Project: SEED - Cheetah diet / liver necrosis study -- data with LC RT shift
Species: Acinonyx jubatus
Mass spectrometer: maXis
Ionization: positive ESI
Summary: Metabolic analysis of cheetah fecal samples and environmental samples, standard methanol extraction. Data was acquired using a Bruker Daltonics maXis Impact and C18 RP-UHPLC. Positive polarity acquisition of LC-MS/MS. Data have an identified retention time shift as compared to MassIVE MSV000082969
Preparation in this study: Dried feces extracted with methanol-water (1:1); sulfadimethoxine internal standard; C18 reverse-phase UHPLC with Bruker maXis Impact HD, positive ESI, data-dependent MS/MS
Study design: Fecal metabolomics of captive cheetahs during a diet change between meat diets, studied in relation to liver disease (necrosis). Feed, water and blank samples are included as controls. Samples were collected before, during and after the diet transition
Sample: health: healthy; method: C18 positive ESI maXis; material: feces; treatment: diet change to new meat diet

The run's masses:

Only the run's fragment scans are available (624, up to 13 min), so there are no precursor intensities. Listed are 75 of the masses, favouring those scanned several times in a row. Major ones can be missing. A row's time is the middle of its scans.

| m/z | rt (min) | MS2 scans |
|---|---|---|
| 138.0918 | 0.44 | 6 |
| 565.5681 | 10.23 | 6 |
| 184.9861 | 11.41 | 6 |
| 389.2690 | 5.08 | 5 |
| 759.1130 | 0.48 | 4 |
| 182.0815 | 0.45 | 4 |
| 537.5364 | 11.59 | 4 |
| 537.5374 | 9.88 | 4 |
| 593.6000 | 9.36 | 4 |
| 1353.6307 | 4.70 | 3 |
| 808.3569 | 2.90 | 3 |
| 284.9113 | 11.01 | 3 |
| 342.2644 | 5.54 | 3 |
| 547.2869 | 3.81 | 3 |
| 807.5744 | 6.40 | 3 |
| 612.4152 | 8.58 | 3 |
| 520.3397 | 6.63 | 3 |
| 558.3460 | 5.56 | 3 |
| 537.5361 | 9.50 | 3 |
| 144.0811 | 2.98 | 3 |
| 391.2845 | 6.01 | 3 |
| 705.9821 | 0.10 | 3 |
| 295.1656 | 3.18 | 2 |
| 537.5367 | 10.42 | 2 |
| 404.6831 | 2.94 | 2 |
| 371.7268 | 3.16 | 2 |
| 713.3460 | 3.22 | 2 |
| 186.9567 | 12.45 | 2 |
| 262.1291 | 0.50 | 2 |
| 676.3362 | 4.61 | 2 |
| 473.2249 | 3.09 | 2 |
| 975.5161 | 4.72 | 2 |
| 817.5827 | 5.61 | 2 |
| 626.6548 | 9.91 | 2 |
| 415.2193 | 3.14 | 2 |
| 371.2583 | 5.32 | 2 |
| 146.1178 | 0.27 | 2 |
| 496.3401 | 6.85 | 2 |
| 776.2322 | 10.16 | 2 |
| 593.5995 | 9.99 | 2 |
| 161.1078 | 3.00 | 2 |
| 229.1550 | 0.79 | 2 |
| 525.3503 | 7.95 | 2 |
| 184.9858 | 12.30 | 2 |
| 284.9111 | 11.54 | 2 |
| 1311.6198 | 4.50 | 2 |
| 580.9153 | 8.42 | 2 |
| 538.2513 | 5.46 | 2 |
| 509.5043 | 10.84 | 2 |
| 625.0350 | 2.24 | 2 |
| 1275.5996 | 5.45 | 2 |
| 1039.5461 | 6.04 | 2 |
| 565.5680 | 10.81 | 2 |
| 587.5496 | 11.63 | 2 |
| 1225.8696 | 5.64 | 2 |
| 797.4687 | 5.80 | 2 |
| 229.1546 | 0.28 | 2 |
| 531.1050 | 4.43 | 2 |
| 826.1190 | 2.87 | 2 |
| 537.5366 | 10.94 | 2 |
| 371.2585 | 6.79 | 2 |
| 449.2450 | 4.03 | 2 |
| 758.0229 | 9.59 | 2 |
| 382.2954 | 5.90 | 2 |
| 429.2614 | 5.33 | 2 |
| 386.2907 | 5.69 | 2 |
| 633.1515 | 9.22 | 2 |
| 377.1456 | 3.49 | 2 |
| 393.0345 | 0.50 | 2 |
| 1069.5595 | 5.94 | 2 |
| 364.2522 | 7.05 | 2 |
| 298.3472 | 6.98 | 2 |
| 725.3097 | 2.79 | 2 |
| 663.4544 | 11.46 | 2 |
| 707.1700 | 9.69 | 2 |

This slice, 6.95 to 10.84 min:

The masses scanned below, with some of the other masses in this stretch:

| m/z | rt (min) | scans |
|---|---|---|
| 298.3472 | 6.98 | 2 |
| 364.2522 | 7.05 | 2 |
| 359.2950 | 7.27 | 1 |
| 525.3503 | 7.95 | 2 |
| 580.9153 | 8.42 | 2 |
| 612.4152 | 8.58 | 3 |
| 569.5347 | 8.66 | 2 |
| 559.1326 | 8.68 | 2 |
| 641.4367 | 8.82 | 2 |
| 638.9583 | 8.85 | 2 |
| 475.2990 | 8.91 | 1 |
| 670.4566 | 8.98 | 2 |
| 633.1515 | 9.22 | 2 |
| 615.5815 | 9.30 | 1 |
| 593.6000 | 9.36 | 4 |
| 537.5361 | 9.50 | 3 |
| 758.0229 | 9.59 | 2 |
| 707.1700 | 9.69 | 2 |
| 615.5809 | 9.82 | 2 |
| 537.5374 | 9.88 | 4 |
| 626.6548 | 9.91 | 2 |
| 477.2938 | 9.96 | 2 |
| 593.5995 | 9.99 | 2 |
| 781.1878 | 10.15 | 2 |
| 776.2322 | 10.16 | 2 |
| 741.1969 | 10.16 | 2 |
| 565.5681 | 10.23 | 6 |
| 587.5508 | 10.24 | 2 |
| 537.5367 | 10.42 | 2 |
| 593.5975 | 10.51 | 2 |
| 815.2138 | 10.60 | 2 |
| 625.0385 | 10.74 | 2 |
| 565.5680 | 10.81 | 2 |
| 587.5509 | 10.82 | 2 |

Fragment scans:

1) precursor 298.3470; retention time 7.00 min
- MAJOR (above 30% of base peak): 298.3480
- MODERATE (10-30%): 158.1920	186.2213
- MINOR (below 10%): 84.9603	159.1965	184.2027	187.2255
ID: Ion formula C20H44N+; adduct and structure open. A better scan would help confirm this.

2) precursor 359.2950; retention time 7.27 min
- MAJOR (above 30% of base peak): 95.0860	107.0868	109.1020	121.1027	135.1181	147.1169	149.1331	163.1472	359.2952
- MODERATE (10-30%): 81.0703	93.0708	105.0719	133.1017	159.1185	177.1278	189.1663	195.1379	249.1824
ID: Ion formula C24H39O2+; adduct and structure open. (p = 0.98). Likely class: Steroids and steroid derivatives. A better scan would help confirm this.
Peak formulas, by exact mass:
359.2952: C24H39O2+ precursor
195.1379: C12H19O2+ loss of C12H20
177.1278: C12H17O+ loss of C12H22O
149.1331: C11H17+
147.1169: C11H15+
135.1181: C10H15+
133.1017: C10H13+
109.1020: C8H13+
107.0868: C8H11+
95.0860: C7H11+
93.0708: C7H9+
81.0703: C6H9+

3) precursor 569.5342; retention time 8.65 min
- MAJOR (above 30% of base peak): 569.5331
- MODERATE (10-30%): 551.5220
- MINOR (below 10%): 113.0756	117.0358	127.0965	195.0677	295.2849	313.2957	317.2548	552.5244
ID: Likely inorganic or metal-containing ion. A better scan would help confirm this. (p = 0.78)

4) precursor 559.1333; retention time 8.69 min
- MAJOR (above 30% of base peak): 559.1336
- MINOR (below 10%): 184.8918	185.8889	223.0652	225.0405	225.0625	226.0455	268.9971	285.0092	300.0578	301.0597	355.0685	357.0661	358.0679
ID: Likely siloxane background ion. A better scan would help confirm this. (p = 0.93)

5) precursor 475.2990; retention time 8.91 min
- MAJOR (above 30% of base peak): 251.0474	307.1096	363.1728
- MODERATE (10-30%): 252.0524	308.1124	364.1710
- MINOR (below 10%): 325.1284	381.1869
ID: Ion C28H44O4P+, likely [M+H]+ of C28H43O4P; structure open. (p = 0.90). Likely class: Organic phosphoric acids and derivatives.
Peak formulas, by exact mass:
363.1728: C20H28O4P+ loss of C8H16
307.1096: C16H20O4P+ loss of C12H24
251.0474: C12H12O4P+

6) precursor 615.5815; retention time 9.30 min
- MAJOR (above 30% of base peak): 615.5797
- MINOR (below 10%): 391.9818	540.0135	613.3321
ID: Ion formula C38H76N2NaO2+; adduct and structure open. Another ion of the same compound would help confirm this.

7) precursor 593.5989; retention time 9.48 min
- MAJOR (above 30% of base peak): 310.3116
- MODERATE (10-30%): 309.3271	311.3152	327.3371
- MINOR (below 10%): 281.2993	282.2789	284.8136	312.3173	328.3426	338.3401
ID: Likely CCCCCCCCCCCCCCCCCC(=O)NCCNC(=O)CCCCCCCCCCCCCCCCC or a close isomer (C38H76N2O2, [M+H]+). (p = 0.75). Likely class: Fatty Acyls.
Peak formulas, by exact mass:
327.3371: C20H43N2O+
310.3116: C20H40NO+
309.3271: C20H41N2+

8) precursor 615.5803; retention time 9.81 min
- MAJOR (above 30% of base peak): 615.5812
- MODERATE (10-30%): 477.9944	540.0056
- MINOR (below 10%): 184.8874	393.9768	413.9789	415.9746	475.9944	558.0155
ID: Ion formula C38H76N2NaO2+; adduct and structure open. Another ion of the same compound would help confirm this.

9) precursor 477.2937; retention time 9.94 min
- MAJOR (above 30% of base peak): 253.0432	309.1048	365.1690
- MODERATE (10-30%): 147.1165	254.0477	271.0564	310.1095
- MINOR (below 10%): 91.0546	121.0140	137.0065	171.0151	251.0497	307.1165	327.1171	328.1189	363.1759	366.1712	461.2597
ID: Low-mass fragments fit 147.1165 C11H15+, 91.0546 C7H7+.

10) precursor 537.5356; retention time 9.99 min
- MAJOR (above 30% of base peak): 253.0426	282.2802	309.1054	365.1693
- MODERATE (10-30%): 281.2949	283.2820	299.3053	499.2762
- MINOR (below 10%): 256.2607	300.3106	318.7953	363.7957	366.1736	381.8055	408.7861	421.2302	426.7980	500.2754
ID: Likely N-[2-(hexadecanoylamino)ethyl]hexadecanamide, CCCCCCCCCCCCCCCC(=O)NCCNC(=O)CCCCCCCCCCCCCCC or a close isomer (C34H68N2O2, [M+H]+). (p = 0.72). Likely class: Fatty Acyls.
Peak formulas, by exact mass:
299.3053: C18H39N2O+
282.2802: C18H36NO+
281.2949: C18H37N2+

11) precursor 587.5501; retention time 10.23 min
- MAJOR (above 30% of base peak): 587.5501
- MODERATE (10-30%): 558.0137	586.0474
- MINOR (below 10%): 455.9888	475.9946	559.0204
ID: Ion formula C36H72N2NaO2+; adduct and structure open. Another ion of the same compound would help confirm this.

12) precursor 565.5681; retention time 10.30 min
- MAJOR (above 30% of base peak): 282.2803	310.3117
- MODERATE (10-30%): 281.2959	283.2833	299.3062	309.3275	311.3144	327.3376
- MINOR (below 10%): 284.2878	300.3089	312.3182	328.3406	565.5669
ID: Likely N-[2-(hexadecanoylamino)ethyl]octadecanamide, CCCCCCCCCCCCCCCCCC(=O)NCCNC(=O)CCCCCCCCCCCCCCC or a close isomer (C36H72N2O2, [M+H]+). (p = 0.73). Likely class: Fatty Acyls.
Peak formulas, by exact mass:
565.5669: C36H73N2O2+ precursor
327.3376: C20H43N2O+
310.3117: C20H40NO+
309.3275: C20H41N2+
299.3062: C18H39N2O+
282.2803: C18H36NO+
281.2959: C18H37N2+

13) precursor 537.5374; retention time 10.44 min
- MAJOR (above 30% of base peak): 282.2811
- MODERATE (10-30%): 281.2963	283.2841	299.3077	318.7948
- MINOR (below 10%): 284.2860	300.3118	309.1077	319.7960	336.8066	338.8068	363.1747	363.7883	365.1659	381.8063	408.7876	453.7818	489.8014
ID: Best ion formula, uncertain: C34H69N2O2+. A better scan would help confirm this.

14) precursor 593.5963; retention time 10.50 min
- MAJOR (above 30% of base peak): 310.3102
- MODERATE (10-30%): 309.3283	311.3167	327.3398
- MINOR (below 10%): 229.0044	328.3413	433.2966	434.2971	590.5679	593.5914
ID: Ion C38H77N2O2+, likely [M+H]+ of C38H76N2O2; structure open. A better scan would help confirm this. (p = 0.87).
Candidates for C38H76N2O2 [M+H]+, with the chance of each:
CCCCCCCCCCCCCCCCCC(=O)NCCNC(=O)CCCCCCCCCCCCCCCCC: 35%
N-(2-aminoethyl)-N-octadecanoyloctadecanamide, CCCCCCCCCCCCCCCCCC(=O)N(CCN)C(=O)CCCCCCCCCCCCCCCCC: 9%
not listed: 56%
Peak formulas, by exact mass:
310.3102: C20H40NO+
309.3283: C20H41N2+

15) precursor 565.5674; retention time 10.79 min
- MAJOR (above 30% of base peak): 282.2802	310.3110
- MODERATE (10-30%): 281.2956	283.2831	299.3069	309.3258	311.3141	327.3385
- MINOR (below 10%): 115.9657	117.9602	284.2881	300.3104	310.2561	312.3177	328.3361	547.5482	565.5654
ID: Likely N-[2-(hexadecanoylamino)ethyl]octadecanamide, CCCCCCCCCCCCCCCCCC(=O)NCCNC(=O)CCCCCCCCCCCCCCC or a close isomer (C36H72N2O2, [M+H]+). (p = 0.73). Likely class: Fatty Acyls.
Peak formulas, by exact mass:
565.5654: C36H73N2O2+ precursor
327.3385: C20H43N2O+
310.3110: C20H40NO+
309.3258: C20H41N2+
299.3069: C18H39N2O+
282.2802: C18H36NO+
281.2956: C18H37N2+

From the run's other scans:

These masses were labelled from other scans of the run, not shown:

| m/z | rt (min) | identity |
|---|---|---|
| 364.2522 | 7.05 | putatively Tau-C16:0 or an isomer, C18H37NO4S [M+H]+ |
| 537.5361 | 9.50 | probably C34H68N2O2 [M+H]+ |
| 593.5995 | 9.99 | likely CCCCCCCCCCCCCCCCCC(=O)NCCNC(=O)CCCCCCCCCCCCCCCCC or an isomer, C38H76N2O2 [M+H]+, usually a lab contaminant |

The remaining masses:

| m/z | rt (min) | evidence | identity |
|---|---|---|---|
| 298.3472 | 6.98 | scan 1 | probably C20H44N+ |
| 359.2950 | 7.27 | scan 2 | probably C24H39O2+ |
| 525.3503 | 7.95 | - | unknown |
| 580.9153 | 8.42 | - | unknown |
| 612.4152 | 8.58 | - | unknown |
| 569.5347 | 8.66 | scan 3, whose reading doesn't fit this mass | unknown |
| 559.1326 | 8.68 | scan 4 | probably a siloxane background ion |
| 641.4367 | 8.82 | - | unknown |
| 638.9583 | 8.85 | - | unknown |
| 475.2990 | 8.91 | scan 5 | probably C28H43O4P [M+H]+ |
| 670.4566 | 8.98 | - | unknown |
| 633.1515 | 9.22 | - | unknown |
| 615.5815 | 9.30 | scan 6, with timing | probably [M+Na]+ of the molecule that gives 593.6000 (C38H76N2O2), usually a lab contaminant |
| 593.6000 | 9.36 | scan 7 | likely CCCCCCCCCCCCCCCCCC(=O)NCCNC(=O)CCCCCCCCCCCCCCCCC or an isomer, C38H76N2O2 [M+H]+, usually a lab contaminant |
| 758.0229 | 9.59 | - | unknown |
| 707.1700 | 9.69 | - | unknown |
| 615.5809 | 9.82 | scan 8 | probably C38H76N2NaO2+ |
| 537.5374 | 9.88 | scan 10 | likely N-[2-(hexadecanoylamino)ethyl]hexadecanamide or an isomer, C34H68N2O2 [M+H]+, usually a lab contaminant |
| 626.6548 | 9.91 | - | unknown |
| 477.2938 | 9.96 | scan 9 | unknown |
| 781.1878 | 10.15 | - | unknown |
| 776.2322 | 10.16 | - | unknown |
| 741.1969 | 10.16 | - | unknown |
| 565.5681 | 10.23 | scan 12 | likely N-[2-(hexadecanoylamino)ethyl]octadecanamide or an isomer, C36H72N2O2 [M+H]+, usually a lab contaminant |
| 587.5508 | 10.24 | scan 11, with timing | probably [M+Na]+ of the molecule that gives 565.5681 (likely N-[2-(hexadecanoylamino)ethyl]octadecanamide or an isomer), usually a lab contaminant |
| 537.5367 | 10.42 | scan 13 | tentatively C34H69N2O2+ |
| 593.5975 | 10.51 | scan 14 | probably C38H76N2O2 [M+H]+ |
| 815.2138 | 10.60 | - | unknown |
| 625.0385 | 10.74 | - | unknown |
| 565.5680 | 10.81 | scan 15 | likely N-[2-(hexadecanoylamino)ethyl]octadecanamide or an isomer, C36H72N2O2 [M+H]+, usually a lab contaminant |
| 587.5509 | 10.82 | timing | probably [M+Na]+ of the molecule that gives 565.5680 (likely N-[2-(hexadecanoylamino)ethyl]octadecanamide or an isomer), usually a lab contaminant |

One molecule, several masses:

- At 9.36 min, 2 masses probably come from one molecule, likely CCCCCCCCCCCCCCCCCC(=O)NCCNC(=O)CCCCCCCCCCCCCCCCC or an isomer (C38H76N2O2), usually a lab contaminant: 593.6000 [M+H]+ and 615.5815 [M+Na]+.
- At 10.23 min, 2 masses probably come from one molecule, likely N-[2-(hexadecanoylamino)ethyl]octadecanamide or an isomer (C36H72N2O2), usually a lab contaminant: 565.5681 [M+H]+ and 587.5508 [M+Na]+.
- At 10.81 min, 2 masses probably come from one molecule, likely N-[2-(hexadecanoylamino)ethyl]octadecanamide or an isomer (C36H72N2O2), usually a lab contaminant: 565.5680 [M+H]+ and 587.5509 [M+Na]+.